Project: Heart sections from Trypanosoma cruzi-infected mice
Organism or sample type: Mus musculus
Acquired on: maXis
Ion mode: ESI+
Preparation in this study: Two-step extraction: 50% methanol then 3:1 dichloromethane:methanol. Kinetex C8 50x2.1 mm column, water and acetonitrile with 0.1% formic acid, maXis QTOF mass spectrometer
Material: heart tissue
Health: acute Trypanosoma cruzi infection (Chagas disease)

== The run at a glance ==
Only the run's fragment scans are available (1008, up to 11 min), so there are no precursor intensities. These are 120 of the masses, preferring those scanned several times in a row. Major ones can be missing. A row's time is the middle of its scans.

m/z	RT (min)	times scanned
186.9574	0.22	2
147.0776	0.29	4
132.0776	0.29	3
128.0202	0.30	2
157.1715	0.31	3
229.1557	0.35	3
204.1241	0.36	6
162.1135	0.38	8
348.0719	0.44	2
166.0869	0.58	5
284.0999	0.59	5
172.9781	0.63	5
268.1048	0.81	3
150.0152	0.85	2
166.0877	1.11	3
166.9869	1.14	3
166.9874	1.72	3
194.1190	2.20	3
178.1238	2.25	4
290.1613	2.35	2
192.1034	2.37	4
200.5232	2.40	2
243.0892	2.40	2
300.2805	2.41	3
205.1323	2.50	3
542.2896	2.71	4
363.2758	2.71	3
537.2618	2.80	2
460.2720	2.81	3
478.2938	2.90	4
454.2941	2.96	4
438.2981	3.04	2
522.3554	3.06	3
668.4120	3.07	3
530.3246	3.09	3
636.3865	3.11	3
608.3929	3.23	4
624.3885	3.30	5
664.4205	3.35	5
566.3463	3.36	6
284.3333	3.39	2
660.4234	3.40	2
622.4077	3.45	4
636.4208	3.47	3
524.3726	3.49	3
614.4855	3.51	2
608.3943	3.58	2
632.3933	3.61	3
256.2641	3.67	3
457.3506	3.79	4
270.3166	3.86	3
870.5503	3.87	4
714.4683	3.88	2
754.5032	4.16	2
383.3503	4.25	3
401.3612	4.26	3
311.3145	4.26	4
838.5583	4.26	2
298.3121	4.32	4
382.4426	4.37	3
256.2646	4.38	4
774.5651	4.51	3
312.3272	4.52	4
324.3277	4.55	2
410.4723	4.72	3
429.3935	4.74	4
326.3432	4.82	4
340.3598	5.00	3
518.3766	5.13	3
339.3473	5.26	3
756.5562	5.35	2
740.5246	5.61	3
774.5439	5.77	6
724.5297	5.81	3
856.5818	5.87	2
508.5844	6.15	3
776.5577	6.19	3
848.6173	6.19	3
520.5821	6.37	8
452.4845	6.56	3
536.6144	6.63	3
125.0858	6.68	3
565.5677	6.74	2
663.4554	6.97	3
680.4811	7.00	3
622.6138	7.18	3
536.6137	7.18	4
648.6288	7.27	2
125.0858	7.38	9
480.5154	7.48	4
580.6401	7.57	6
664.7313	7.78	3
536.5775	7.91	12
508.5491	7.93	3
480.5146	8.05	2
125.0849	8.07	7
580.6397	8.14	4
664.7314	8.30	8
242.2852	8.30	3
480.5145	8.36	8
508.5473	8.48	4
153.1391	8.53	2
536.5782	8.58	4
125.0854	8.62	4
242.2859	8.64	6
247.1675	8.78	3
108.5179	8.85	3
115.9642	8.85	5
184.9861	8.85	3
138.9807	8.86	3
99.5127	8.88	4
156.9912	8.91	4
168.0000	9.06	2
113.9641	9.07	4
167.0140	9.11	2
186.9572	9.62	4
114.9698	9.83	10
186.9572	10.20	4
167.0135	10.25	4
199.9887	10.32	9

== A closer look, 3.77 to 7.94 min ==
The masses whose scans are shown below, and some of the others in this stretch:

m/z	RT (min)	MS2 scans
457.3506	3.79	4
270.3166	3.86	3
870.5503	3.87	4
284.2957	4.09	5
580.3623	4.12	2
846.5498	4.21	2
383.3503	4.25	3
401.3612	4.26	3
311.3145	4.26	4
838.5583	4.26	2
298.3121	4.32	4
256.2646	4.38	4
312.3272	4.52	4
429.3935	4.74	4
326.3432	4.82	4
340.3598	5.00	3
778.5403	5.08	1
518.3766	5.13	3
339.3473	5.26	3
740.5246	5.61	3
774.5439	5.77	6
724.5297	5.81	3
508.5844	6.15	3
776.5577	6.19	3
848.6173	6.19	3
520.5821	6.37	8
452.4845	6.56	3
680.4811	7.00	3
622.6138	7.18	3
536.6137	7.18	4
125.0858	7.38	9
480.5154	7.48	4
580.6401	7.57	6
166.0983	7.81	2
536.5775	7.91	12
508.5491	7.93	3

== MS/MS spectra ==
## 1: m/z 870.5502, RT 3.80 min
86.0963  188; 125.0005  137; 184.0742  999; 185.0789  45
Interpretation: Best ion formula, uncertain: C46H81NO12P+. (p = 0.76).
Possible structures (probability): CCCCCC(O)C=CC1C(=O)CC(O)C1CCCCCCC(=O)OC(COC(=O)CCCCCCCCc1oc(CCC)c(C)c1C)COP(=O)(O)OCC[N+](C)(C)C as [M+H]+ 15%; CCCCCC(O)C=CC1C(=O)CC(O)C1CCCCCCC(=O)OCC(COP(=O)(O)OCC[N+](C)(C)C)OC(=O)CCCCCCCCc1oc(CCC)c(C)c1C as [M+H]+ 8%; CCC=CCC(C=CC1C2CC(OO2)C1CC=CCCCC(=O)OC(COC(=O)CCCCCCCC=CCCCCCCCC)COP(=O)([O-])OCC[N+](C)(C)C)OO as [M+H]+ 3%; other 74%

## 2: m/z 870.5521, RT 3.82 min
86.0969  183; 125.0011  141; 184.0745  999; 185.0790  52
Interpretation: Best ion formula, uncertain: C46H81NO12P+. (p = 0.76).
Possible structures (probability): CCCCCC(O)C=CC1C(=O)CC(O)C1CCCCCCC(=O)OC(COC(=O)CCCCCCCCc1oc(CCC)c(C)c1C)COP(=O)(O)OCC[N+](C)(C)C as [M+H]+ 15%; CCCCCC(O)C=CC1C(=O)CC(O)C1CCCCCCC(=O)OCC(COP(=O)(O)OCC[N+](C)(C)C)OC(=O)CCCCCCCCc1oc(CCC)c(C)c1C as [M+H]+ 8%; CCC=CCC(C=CC1C2CC(OO2)C1CC=CCCCC(=O)OC(COC(=O)CCCCCCCC=CCCCCCCCC)COP(=O)([O-])OCC[N+](C)(C)C)OO as [M+H]+ 3%; other 74%

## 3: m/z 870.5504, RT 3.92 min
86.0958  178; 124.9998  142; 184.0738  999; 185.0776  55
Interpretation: Best ion formula, uncertain: C46H81NO12P+. (p = 0.76).
Possible structures (probability): CCCCCC(O)C=CC1C(=O)CC(O)C1CCCCCCC(=O)OC(COC(=O)CCCCCCCCc1oc(CCC)c(C)c1C)COP(=O)(O)OCC[N+](C)(C)C as [M+H]+ 15%; CCCCCC(O)C=CC1C(=O)CC(O)C1CCCCCCC(=O)OCC(COP(=O)(O)OCC[N+](C)(C)C)OC(=O)CCCCCCCCc1oc(CCC)c(C)c1C as [M+H]+ 8%; CCC=CCC(C=CC1C2CC(OO2)C1CC=CCCCC(=O)OC(COC(=O)CCCCCCCC=CCCCCCCCC)COP(=O)([O-])OCC[N+](C)(C)C)OO as [M+H]+ 3%; other 74%

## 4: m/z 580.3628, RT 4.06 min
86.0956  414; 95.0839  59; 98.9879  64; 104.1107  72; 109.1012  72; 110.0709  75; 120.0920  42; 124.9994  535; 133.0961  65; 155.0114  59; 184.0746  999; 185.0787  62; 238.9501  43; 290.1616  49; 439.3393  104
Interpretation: Losses from the precursor: C2H8NO4P to 439.3393. Peaks explained: 109.1012 C8H13+, 95.0839 C7H11+, 86.0956 C5H12N+. Best ion formula, uncertain: C28H55NO9P+. (p = 0.87)

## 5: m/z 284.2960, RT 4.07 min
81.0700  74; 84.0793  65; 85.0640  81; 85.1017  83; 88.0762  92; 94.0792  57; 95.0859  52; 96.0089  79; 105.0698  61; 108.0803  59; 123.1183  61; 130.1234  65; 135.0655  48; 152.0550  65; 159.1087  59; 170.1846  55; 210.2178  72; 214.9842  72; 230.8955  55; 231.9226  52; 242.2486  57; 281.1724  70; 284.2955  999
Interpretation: Losses from the precursor: C3H6 to 242.2486. Assigned product ions: 88.0762 C4H10NO+, 85.1017 C6H13+. Likely formula C18H37NO ([M+H]+, ion C18H38NO+).

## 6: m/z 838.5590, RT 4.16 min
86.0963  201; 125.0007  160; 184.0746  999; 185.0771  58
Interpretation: Best ion formula, uncertain: C44H82NNaO10P+. Another ion of the same compound would help confirm this. (p = 0.70)

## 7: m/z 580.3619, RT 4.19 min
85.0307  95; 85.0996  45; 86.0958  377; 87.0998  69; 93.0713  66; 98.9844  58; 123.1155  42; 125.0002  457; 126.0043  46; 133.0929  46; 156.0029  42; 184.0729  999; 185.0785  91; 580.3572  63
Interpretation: Assigned product ions: 123.1155 C9H15+, 98.9844 H4O4P+, 93.0713 C7H9+, 86.0958 C5H12N+, 85.0996 C6H13+. Likely formula C28H54NO9P ([M+H]+, ion C28H55NO9P+). (p = 0.82) Class: Glycerophospholipids.

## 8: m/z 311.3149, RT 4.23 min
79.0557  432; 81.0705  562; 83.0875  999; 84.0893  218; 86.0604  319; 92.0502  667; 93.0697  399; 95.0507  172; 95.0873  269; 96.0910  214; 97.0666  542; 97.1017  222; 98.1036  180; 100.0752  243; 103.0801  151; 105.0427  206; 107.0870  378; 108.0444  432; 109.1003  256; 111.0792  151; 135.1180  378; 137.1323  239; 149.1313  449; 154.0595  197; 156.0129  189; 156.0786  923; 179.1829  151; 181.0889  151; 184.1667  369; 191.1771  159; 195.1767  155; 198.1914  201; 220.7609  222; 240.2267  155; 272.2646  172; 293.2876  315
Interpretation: Low-mass fragments fit 107.0870 C8H11+, 97.0666 C6H9O+, 83.0875 C6H11+, 81.0705 C6H9+, 79.0557 C6H7+. No formula scored well. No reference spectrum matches.

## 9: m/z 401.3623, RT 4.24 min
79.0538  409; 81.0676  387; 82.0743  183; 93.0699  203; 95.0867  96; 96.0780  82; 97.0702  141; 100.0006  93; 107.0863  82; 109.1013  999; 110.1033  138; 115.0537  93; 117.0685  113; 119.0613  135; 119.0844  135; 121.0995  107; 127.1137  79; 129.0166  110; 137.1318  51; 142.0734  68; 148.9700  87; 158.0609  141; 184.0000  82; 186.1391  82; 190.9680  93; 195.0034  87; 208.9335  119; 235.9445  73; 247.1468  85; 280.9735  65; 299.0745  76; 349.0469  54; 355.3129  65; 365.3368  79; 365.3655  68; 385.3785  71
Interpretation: Best ion formula, uncertain: C24H49O4+. This scan alone may not settle the call. (p = 0.79)

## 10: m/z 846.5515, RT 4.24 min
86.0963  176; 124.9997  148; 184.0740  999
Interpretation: Tentatively the lipid PC 36:4;O4 (C44H80NO12P, [M+H]+). (p = 0.51)

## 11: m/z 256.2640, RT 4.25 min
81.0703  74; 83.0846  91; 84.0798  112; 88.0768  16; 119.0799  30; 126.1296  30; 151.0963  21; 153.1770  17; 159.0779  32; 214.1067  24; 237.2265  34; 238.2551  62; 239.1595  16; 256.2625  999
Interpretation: Losses from the precursor: H2O to 238.2551. Assigned ions: 238.2551 C16H32N+, 84.0798 C5H10N+, 83.0846 C6H11+, 81.0703 C6H9+. Likely formula C16H33NO ([M+H]+, ion C16H34NO+). (p = 0.86)

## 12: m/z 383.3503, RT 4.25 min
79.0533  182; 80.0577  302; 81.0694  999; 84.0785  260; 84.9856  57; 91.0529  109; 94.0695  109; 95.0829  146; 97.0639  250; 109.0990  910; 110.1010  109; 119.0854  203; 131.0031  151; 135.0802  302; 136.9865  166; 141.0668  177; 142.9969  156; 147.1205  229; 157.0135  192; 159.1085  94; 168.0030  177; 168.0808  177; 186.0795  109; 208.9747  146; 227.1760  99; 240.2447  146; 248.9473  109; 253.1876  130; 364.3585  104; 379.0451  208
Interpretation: Best ion formula, uncertain: C24H47O3+. This scan alone may not settle the call.

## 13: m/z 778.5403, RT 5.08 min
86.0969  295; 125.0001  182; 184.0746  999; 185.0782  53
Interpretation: Level 3: PC 36:6 | C44H76NO8P | [M+H]+.

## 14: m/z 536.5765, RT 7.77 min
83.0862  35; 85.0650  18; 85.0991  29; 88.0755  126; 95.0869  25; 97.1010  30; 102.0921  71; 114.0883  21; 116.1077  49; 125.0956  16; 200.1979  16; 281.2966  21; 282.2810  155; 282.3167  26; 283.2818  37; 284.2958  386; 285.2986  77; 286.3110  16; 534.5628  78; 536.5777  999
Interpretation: Assigned product ions: 284.2958 C18H38NO+, 282.2810 C18H36NO+, 116.1077 C6H14NO+, 102.0921 C5H12NO+, 88.0755 C4H10NO+, 83.0862 C6H11+. Likely formula C36H73NO ([M+H]+, ion C36H74NO+). (p = 0.75).
Possible structures for C36H73NO [M+H]+ (probability): N-octadecyloctadecanamide, CCCCCCCCCCCCCCCCCCNC(=O)CCCCCCCCCCCCCCCCC 48%; 16-methyl-N-(16-methylheptadecyl)heptadecanamide, CC(C)CCCCCCCCCCCCCCCNC(=O)CCCCCCCCCCCCCCC(C)C 9%; other 43%

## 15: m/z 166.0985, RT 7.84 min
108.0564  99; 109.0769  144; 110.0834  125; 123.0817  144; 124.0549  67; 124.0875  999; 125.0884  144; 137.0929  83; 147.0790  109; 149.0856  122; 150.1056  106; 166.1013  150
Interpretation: Losses from the precursor: C2H2O to 124.0875. Likely formula C8H11N3O ([M+H]+, ion C8H12N3O+). This scan alone may not settle the call. (p = 0.72).
Possible structures for C8H11N3O [M+H]+ (probability): N-(2,5-dimethylpyrimidin-4-yl)acetamide, CC(=O)Nc1nc(C)ncc1C (in silico) 6%; CC(=O)Nc1cnc(C)nc1C (in silico) 3%; CC(=O)Nc1nc(C)cnc1C (in silico) 3%; other 88%

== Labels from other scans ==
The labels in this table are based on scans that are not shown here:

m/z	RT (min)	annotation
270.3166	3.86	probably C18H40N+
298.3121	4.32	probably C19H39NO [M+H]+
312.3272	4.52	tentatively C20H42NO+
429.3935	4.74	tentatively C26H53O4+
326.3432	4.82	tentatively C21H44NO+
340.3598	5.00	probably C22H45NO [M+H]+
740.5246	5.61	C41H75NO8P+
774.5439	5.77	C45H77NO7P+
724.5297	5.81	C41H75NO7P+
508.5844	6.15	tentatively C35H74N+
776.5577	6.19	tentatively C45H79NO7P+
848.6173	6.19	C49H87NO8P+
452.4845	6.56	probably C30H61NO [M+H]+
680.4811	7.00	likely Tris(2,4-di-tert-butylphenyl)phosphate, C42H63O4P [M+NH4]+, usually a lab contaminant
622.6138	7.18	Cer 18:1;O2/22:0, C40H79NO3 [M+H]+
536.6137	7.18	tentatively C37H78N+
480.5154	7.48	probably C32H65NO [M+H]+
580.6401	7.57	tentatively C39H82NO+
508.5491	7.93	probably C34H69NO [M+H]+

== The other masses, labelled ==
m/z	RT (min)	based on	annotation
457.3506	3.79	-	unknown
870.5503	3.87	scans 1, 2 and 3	tentatively C46H81NO12P+
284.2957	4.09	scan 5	probably C18H37NO [M+H]+
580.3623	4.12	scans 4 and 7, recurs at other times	probably C28H54NO9P [M+H]+ (perhaps background, or a peak's tail)
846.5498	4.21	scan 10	tentatively PC 36:4;O4, C44H80NO12P [M+H]+
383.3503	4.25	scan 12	tentatively C24H47O3+
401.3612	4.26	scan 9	tentatively C24H49O4+
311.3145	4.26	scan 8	unknown
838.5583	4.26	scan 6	tentatively C44H82NNaO10P+
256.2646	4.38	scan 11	probably C16H33NO [M+H]+
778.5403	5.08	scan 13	PC 36:6, C44H76NO8P [M+H]+
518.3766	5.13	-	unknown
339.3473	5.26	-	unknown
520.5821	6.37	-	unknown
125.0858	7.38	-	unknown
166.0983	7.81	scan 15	probably C8H11N3O [M+H]+
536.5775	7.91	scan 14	probably C36H73NO [M+H]+